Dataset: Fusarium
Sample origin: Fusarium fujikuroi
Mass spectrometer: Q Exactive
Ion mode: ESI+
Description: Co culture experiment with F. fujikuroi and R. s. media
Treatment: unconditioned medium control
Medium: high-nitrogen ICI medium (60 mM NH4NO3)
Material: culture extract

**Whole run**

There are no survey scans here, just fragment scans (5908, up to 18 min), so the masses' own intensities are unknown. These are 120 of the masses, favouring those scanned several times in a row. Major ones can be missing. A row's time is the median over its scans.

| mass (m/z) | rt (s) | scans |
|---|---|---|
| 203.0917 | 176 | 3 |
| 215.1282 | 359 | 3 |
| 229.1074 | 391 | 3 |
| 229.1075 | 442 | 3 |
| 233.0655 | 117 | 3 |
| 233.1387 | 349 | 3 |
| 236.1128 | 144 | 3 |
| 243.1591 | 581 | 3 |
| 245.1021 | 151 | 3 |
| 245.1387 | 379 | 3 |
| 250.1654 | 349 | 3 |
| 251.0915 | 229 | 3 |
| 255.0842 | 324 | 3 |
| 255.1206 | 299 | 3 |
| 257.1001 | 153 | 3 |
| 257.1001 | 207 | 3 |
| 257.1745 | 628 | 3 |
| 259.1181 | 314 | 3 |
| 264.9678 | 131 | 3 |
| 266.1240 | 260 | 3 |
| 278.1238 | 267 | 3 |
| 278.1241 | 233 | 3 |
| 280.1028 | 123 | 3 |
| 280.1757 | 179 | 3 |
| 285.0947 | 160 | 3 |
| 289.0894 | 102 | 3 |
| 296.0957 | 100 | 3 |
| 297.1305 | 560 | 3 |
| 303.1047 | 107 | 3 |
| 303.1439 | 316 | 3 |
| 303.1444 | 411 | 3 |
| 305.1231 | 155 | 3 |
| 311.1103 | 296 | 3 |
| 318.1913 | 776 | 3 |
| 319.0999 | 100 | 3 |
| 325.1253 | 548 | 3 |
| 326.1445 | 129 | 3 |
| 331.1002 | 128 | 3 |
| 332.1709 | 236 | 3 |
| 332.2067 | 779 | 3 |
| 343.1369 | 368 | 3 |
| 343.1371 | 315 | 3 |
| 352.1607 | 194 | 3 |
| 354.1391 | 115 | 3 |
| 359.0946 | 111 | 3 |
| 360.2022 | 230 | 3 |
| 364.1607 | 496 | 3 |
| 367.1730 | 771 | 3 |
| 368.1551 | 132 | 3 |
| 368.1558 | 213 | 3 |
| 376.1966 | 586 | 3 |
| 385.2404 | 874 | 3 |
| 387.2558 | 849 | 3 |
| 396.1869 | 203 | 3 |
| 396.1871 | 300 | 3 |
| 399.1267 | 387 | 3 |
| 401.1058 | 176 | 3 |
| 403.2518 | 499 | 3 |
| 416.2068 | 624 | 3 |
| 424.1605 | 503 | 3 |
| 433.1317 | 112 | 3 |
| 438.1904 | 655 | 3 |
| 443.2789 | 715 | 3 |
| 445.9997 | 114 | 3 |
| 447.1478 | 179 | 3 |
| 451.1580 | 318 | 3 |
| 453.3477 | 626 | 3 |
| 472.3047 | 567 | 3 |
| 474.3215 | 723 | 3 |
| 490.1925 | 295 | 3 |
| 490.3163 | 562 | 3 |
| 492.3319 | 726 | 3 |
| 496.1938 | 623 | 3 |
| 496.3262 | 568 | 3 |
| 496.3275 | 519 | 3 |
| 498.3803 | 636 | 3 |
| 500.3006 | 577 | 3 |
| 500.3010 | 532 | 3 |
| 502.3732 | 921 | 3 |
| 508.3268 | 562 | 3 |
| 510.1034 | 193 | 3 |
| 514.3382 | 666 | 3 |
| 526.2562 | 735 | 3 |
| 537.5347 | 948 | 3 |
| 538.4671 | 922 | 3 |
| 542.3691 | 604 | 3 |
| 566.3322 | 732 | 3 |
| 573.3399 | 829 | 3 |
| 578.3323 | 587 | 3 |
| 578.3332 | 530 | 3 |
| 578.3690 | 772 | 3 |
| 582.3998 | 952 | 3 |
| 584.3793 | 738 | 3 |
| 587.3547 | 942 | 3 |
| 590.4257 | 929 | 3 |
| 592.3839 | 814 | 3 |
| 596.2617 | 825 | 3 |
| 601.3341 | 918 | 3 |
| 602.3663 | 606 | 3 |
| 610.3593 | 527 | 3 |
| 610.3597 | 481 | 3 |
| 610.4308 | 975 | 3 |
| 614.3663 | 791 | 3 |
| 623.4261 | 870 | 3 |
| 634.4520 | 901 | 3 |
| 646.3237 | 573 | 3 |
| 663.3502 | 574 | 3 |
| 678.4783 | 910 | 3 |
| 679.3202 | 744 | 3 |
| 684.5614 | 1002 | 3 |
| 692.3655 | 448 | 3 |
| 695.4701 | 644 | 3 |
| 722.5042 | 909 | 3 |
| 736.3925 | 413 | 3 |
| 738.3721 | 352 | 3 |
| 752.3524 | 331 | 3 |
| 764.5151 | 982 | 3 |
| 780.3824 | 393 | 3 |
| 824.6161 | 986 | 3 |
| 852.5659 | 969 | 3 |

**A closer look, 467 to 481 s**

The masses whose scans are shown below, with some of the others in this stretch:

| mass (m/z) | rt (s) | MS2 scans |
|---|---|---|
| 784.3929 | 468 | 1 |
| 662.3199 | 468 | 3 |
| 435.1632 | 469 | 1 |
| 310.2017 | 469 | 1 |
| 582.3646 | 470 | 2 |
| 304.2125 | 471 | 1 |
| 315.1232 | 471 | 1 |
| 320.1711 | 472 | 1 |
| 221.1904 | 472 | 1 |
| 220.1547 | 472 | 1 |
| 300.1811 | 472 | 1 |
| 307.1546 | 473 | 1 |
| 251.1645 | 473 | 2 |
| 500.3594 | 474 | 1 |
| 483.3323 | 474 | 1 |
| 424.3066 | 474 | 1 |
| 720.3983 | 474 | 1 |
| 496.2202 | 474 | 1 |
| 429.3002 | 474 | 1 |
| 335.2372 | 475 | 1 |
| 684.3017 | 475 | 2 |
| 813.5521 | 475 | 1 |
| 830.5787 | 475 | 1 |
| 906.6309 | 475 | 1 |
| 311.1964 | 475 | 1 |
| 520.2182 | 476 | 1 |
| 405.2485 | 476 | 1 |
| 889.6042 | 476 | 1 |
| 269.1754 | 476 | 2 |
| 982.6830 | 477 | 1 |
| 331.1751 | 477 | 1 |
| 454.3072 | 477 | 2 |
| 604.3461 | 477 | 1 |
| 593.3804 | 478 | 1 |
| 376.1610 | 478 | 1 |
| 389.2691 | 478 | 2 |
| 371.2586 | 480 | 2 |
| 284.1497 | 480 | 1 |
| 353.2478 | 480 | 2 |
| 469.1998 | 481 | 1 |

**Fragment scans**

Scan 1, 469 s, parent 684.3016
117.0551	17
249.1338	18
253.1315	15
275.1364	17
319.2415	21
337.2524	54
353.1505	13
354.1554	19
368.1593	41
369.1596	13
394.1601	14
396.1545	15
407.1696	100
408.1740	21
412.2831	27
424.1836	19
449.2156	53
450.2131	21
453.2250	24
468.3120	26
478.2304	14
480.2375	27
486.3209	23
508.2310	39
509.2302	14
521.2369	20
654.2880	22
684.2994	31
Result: Best ion formula, uncertain: C35H43N5NaO8+. This ion alone may not settle the call.
Assigned peaks:
117.0551 = C5H9O3+
684.2994 = C35H43N5NaO8+ (precursor)

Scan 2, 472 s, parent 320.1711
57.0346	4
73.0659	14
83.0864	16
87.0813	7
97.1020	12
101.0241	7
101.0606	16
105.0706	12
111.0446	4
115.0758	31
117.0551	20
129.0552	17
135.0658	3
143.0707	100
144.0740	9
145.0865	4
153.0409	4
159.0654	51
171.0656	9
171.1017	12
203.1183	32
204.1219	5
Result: Best ion formula, uncertain: C14H26NO7+.
Assigned peaks:
73.0659 = C4H9O+
83.0864 = C6H11+
87.0813 = C5H11O+
97.1020 = C7H13+
101.0241 = C4H5O3+
101.0606 = C5H9O2+
105.0706 = C8H9+
111.0446 = C6H7O2+
115.0758 = C6H11O2+
117.0551 = C5H9O3+
129.0552 = C6H9O3+
153.0409 = C4H9O6+
159.0654 = C7H11O4+
171.0656 = C8H11O4+
171.1017 = C9H15O3+

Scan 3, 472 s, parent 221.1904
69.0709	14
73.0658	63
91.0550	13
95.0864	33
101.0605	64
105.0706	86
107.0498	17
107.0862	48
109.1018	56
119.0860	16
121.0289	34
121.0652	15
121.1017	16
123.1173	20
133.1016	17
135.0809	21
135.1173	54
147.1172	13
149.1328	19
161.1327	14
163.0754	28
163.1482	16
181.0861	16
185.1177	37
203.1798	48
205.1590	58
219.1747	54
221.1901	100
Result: Likely formula C15H24O ([M+H]+, ion C15H25O+).
Assigned peaks:
69.0709 = C5H9+
73.0658 = C4H9O+
91.0550 = C7H7+
95.0864 = C7H11+
105.0706 = C8H9+
107.0498 = C7H7O+
107.0862 = C8H11+
109.1018 = C8H13+
119.0860 = C9H11+
121.0652 = C8H9O+
121.1017 = C9H13+
123.1173 = C9H15+
133.1016 = C10H13+
135.0809 = C9H11O+
135.1173 = C10H15+
147.1172 = C11H15+
149.1328 = C11H17+
161.1327 = C12H17+
163.1482 = C12H19+
203.1798 = C15H23+
205.1590 = C14H21O+
221.1901 = C15H25O+ (precursor)

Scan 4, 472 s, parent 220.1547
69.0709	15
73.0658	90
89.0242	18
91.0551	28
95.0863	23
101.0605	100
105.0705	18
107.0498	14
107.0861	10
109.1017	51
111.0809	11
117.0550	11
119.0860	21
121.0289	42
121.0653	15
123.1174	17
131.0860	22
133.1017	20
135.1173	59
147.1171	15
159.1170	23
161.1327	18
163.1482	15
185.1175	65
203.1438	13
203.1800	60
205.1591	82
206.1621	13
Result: Mass differences fit H2O + NH3 to 185.1175. Small ions: 117.0550 C5H9O3+, 101.0605 C5H9O2+, 89.0242 C3H5O3+, 73.0658 C4H9O+, 69.0709 C5H9+.

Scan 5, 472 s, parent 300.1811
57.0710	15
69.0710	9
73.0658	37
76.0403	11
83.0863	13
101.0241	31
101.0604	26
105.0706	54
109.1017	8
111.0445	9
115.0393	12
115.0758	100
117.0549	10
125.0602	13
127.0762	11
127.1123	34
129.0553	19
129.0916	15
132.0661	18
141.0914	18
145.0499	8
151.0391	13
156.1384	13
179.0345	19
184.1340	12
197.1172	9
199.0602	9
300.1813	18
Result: Best ion formula, uncertain: C15H26NO5+.
Assigned peaks:
57.0710 = C4H9+
69.0710 = C5H9+
73.0658 = C4H9O+
76.0403 = C2H6NO2+
83.0863 = C6H11+
101.0241 = C4H5O3+
101.0604 = C5H9O2+
105.0706 = C8H9+
109.1017 = C8H13+
111.0445 = C6H7O2+
115.0393 = C5H7O3+
115.0758 = C6H11O2+
117.0549 = C5H9O3+
125.0602 = C7H9O2+
127.0762 = C7H11O2+
127.1123 = C8H15O+
129.0553 = C6H9O3+
129.0916 = C7H13O2+
132.0661 = C5H10NO3+
141.0914 = C8H13O2+
145.0499 = C6H9O4+
151.0391 = C8H7O3+
156.1384 = C9H18NO+
184.1340 = C10H18NO2+
197.1172 = C11H17O3+
199.0602 = C9H11O5+
300.1813 = C15H26NO5+ (precursor)

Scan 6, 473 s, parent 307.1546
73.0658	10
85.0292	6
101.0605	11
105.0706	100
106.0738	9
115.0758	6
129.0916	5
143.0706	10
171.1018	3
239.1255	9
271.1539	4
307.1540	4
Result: Best ion formula, uncertain: C17H23O5+.
Assigned peaks:
73.0658 = C4H9O+
85.0292 = C4H5O2+
101.0605 = C5H9O2+
105.0706 = C8H9+
115.0758 = C6H11O2+
129.0916 = C7H13O2+
307.1540 = C17H23O5+ (precursor)

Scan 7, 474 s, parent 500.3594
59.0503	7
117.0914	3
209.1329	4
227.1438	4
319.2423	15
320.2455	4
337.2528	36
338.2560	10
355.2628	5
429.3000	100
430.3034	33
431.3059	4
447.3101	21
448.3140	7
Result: Likely formula C27H46O7 ([M+NH4]+, ion C27H50NO7+). Likely class: Steroids and steroid derivatives.
Assigned peaks:
59.0503 = C3H7O+
227.1438 = C16H19O+
337.2528 = C24H33O+
355.2628 = C24H35O2+
429.3000 = C27H41O4+
447.3101 = C27H43O5+
Candidates for C27H46O7 [M+NH4]+, with the chance of each:
CC(CCC(=O)OCC(O)CO)C1CCC2C3C(O)CC4CC(O)CCC4(C)C3CC(O)C12C (in silico) 9%
CC(CCC(=O)OC(CO)CO)C1CCC2C3C(O)CC4CC(O)CCC4(C)C3CC(O)C12C (in silico) 3%
none of these 88%

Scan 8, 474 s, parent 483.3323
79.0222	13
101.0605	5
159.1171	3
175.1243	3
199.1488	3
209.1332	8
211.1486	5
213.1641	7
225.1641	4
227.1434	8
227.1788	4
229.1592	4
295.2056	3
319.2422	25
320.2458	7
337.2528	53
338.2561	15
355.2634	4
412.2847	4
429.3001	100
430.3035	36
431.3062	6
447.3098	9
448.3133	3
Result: Comes out with scan 7, and together they fit one molecule, C27H46O7, as [M+NH4]+ there and [M+H]+ here. So this ion is probably C27H47O7+.
Assigned peaks:
101.0605 = C5H9O2+
209.1332 = C16H17+
211.1486 = C16H19+
213.1641 = C16H21+
227.1434 = C16H19O+
319.2422 = C24H31+
337.2528 = C24H33O+
355.2634 = C24H35O2+
429.3001 = C27H41O4+
447.3098 = C27H43O5+

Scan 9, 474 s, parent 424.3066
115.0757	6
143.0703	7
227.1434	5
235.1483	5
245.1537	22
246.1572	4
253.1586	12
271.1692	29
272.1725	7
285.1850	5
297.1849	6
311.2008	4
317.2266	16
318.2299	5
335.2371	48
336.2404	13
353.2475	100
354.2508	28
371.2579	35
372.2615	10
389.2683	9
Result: Tentatively 7-Ketodeoxycholic acid, CC(CCC(=O)O)C1CCC2C3C(=O)CC4CC(O)CCC4(C)C3CC(O)C12C (C24H38O5, [M+NH4]+). Likely class: Steroids and steroid derivatives.
Assigned peaks:
115.0757 = C6H11O2+
227.1434 = C16H19O+
311.2008 = C21H27O2+
335.2371 = C24H31O+
353.2475 = C24H33O2+
371.2579 = C24H35O3+
389.2683 = C24H37O4+
Candidates for C24H38O5 [M+NH4]+, with the chance of each:
7-Ketodeoxycholic acid, CC(CCC(=O)O)C1CCC2C3C(=O)CC4CC(O)CCC4(C)C3CC(O)C12C 65%
none of these 35%

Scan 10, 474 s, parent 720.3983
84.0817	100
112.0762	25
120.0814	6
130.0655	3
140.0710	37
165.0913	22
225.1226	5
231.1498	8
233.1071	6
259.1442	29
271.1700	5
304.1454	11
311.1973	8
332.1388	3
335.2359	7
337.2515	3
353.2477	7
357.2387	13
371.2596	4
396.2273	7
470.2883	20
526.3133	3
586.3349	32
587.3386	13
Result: Small ions: 120.0814 C8H10N+, 84.0817 C5H10N+. Commonly read as 84.0817 (lysine or pipecolate immonium), though other structures fit.

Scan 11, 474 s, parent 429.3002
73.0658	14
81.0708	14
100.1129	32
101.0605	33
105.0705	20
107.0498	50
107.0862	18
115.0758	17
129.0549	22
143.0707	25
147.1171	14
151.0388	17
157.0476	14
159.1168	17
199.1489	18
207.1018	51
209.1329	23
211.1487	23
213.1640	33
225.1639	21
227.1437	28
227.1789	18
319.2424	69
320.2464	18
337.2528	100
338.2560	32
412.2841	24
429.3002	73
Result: The ion is C27H41O4+. Likely class: Steroids and steroid derivatives.
Assigned peaks:
73.0658 = C4H9O+
81.0708 = C6H9+
101.0605 = C5H9O2+
105.0705 = C8H9+
107.0498 = C7H7O+
107.0862 = C8H11+
115.0758 = C6H11O2+
129.0549 = C6H9O3+
147.1171 = C11H15+
151.0388 = C8H7O3+
159.1168 = C12H15+
199.1489 = C15H19+
207.1018 = C12H15O3+
209.1329 = C16H17+
211.1487 = C16H19+
213.1640 = C16H21+
225.1639 = C17H21+
227.1437 = C16H19O+
319.2424 = C24H31+
337.2528 = C24H33O+
429.3002 = C27H41O4+ (precursor)

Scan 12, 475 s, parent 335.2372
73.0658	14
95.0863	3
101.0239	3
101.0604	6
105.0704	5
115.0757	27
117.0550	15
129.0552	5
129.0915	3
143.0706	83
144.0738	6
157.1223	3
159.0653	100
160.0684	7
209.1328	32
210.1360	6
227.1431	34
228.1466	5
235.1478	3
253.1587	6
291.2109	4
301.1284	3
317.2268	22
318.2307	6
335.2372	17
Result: Mass differences fit H2O to 317.2268. Small ions: 129.0552 C6H9O3+, 117.0550 C5H9O3+, 101.0604 C5H9O2+, 73.0658 C4H9O+.

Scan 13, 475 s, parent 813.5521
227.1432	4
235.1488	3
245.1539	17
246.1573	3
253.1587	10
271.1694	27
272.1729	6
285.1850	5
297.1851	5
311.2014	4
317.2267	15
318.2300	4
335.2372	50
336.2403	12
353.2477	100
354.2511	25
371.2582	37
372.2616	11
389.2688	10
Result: Appears at about the same time as scan 9, and the two masses fit one molecule, C24H38O5, as [M+NH4]+ there and [2M+H]+ here. So this ion is probably C48H77O10+.
Assigned peaks:
227.1432 = C16H19O+
245.1539 = C16H21O2+
253.1587 = C18H21O+
271.1694 = C18H23O2+
285.1850 = C19H25O2+
297.1851 = C20H25O2+
317.2267 = C24H29+
335.2372 = C24H31O+
353.2477 = C24H33O2+
371.2582 = C24H35O3+
389.2688 = C24H37O4+

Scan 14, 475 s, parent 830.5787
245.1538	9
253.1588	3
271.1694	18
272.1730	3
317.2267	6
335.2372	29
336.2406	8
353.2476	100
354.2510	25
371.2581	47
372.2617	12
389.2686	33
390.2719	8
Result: Appears at about the same time as scan 9, and together they fit one molecule, C24H38O5, as [M+NH4]+ there and [2M+NH4]+ here. So this ion is probably C48H80NO10+.
Assigned peaks:
245.1538 = C16H21O2+
271.1694 = C18H23O2+
317.2267 = C24H29+
335.2372 = C24H31O+
353.2476 = C24H33O2+
371.2581 = C24H35O3+
389.2686 = C24H37O4+

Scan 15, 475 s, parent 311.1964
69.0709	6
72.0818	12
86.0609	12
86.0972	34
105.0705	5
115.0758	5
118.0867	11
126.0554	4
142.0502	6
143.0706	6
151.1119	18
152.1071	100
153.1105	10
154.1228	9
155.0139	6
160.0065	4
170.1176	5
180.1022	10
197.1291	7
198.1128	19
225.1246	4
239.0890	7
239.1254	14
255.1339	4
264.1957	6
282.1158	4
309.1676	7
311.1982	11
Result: The ion is C16H27N2O4+. This scan alone may not settle the call.
Assigned peaks:
69.0709 = C5H9+
72.0818 = C4H10N+
86.0609 = C4H8NO+
86.0972 = C5H12N+
105.0705 = C8H9+
115.0758 = C6H11O2+
118.0867 = C5H12NO2+
126.0554 = C6H8NO2+
142.0502 = C6H8NO3+
151.1119 = C10H15O+
152.1071 = C9H14NO+
154.1228 = C9H16NO+
170.1176 = C9H16NO2+
180.1022 = C10H14NO2+
197.1291 = C10H17N2O2+
198.1128 = C10H16NO3+
225.1246 = C11H17N2O3+
255.1339 = C12H19N2O4+
311.1982 = C16H27N2O4+ (precursor)

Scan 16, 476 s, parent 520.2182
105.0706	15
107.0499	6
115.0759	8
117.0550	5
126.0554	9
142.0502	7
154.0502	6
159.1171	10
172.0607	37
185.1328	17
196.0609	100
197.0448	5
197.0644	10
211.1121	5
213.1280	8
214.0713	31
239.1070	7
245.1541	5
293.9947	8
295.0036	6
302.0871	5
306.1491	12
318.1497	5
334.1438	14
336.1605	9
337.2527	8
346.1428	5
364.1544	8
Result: Likely formula C26H33NO10 ([M+H]+, ion C26H34NO10+). This scan alone may not settle the call.
Assigned peaks:
105.0706 = C8H9+
107.0499 = C7H7O+
115.0759 = C6H11O2+
117.0550 = C5H9O3+
126.0554 = C6H8NO2+
142.0502 = C6H8NO3+
154.0502 = C7H8NO3+
159.1171 = C12H15+
172.0607 = C7H10NO4+
185.1328 = C14H17+
196.0609 = C9H10NO4+
197.0448 = C9H9O5+
211.1121 = C15H15O+
213.1280 = C15H17O+
214.0713 = C9H12NO5+
239.1070 = C16H15O2+
245.1541 = C16H21O2+
302.0871 = C12H16NO8+
306.1491 = C20H20NO2+
334.1438 = C18H22O6+•
336.1605 = C21H22NO3+

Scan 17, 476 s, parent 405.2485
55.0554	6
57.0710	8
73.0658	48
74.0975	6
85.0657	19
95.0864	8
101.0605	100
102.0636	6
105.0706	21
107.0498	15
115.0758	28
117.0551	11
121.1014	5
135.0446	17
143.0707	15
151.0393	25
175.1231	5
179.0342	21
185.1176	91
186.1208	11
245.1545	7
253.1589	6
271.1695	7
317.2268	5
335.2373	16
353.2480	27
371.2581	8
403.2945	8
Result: Best ion formula, uncertain: C20H37O8+.
Assigned peaks:
55.0554 = C4H7+
57.0710 = C4H9+
73.0658 = C4H9O+
85.0657 = C5H9O+
95.0864 = C7H11+
101.0605 = C5H9O2+
105.0706 = C8H9+
107.0498 = C7H7O+
115.0758 = C6H11O2+
117.0551 = C5H9O3+
121.1014 = C9H13+
135.0446 = C8H7O2+
151.0393 = C8H7O3+
179.0342 = C9H7O4+
185.1176 = C10H17O3+
271.1695 = C18H23O2+

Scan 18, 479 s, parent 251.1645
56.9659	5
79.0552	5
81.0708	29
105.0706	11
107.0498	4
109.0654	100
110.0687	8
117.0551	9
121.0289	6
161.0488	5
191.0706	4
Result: Likely formula C15H22O3 ([M+H]+, ion C15H23O3+).
Assigned peaks:
79.0552 = C6H7+
81.0708 = C6H9+
105.0706 = C8H9+
109.0654 = C7H9O+
117.0551 = C5H9O3+
121.0289 = C7H5O2+

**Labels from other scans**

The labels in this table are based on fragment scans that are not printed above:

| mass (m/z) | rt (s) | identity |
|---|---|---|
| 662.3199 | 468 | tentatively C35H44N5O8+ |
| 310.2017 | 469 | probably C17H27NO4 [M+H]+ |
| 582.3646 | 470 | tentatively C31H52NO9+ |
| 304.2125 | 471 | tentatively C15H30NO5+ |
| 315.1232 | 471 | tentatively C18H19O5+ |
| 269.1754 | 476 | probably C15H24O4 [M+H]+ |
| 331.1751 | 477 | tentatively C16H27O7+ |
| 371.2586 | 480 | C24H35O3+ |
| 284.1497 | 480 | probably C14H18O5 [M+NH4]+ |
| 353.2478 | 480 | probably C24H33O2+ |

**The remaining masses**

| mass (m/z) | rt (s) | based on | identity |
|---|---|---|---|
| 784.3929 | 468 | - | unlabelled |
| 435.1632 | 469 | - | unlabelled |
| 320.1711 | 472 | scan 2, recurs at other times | tentatively C14H26NO7+ (perhaps background, or a peak's tail) |
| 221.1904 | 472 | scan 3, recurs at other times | probably C15H24O [M+H]+ (perhaps background, or a peak's tail) |
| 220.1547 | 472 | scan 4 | unlabelled |
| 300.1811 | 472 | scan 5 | tentatively C15H26NO5+ |
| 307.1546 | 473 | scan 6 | tentatively C17H23O5+ |
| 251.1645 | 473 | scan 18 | probably C15H22O3 [M+H]+ |
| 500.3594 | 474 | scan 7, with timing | probably [M+NH4]+ of the molecule that gives 483.3323 (C27H46O7) |
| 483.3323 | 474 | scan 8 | probably C27H46O7 [M+H]+ |
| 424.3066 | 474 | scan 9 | tentatively 7-Ketodeoxycholic acid, C24H38O5 [M+NH4]+ |
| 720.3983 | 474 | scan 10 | unlabelled |
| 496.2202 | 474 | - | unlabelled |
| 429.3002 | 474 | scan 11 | C27H41O4+ |
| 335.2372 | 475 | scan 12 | unlabelled |
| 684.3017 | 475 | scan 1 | tentatively C35H43N5NaO8+ |
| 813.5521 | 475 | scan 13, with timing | probably [2M+H]+ of the molecule that gives 424.3066 (tentatively 7-Ketodeoxycholic acid) |
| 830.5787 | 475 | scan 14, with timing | probably [2M+NH4]+ of the molecule that gives 424.3066 (tentatively 7-Ketodeoxycholic acid) |
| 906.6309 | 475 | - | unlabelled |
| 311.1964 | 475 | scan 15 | probably C16H27N2O4+ |
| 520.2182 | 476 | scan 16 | probably C26H33NO10 [M+H]+ |
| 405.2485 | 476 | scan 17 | tentatively C20H37O8+ |
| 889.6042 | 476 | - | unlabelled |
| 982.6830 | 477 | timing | probably [2M+NH4]+ of the molecule that gives 483.3323 (C27H46O7) |
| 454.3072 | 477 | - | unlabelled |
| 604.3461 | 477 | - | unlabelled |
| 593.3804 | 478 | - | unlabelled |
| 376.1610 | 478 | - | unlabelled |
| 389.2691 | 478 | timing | probably [M+H-H2O]+ of the molecule that gives 424.3066 (tentatively 7-Ketodeoxycholic acid) |
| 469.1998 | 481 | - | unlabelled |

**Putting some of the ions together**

- At 474 s, 3 masses probably come from one molecule, C27H46O7: 483.3323 [M+H]+, 500.3594 [M+NH4]+ and 982.6830 [2M+NH4]+.
- At 474 s, 4 masses probably come from one molecule, tentatively 7-Ketodeoxycholic acid (C24H38O5): 424.3066 [M+NH4]+, 389.2691 [M+H-H2O]+, 813.5521 [2M+H]+ and 830.5787 [2M+NH4]+.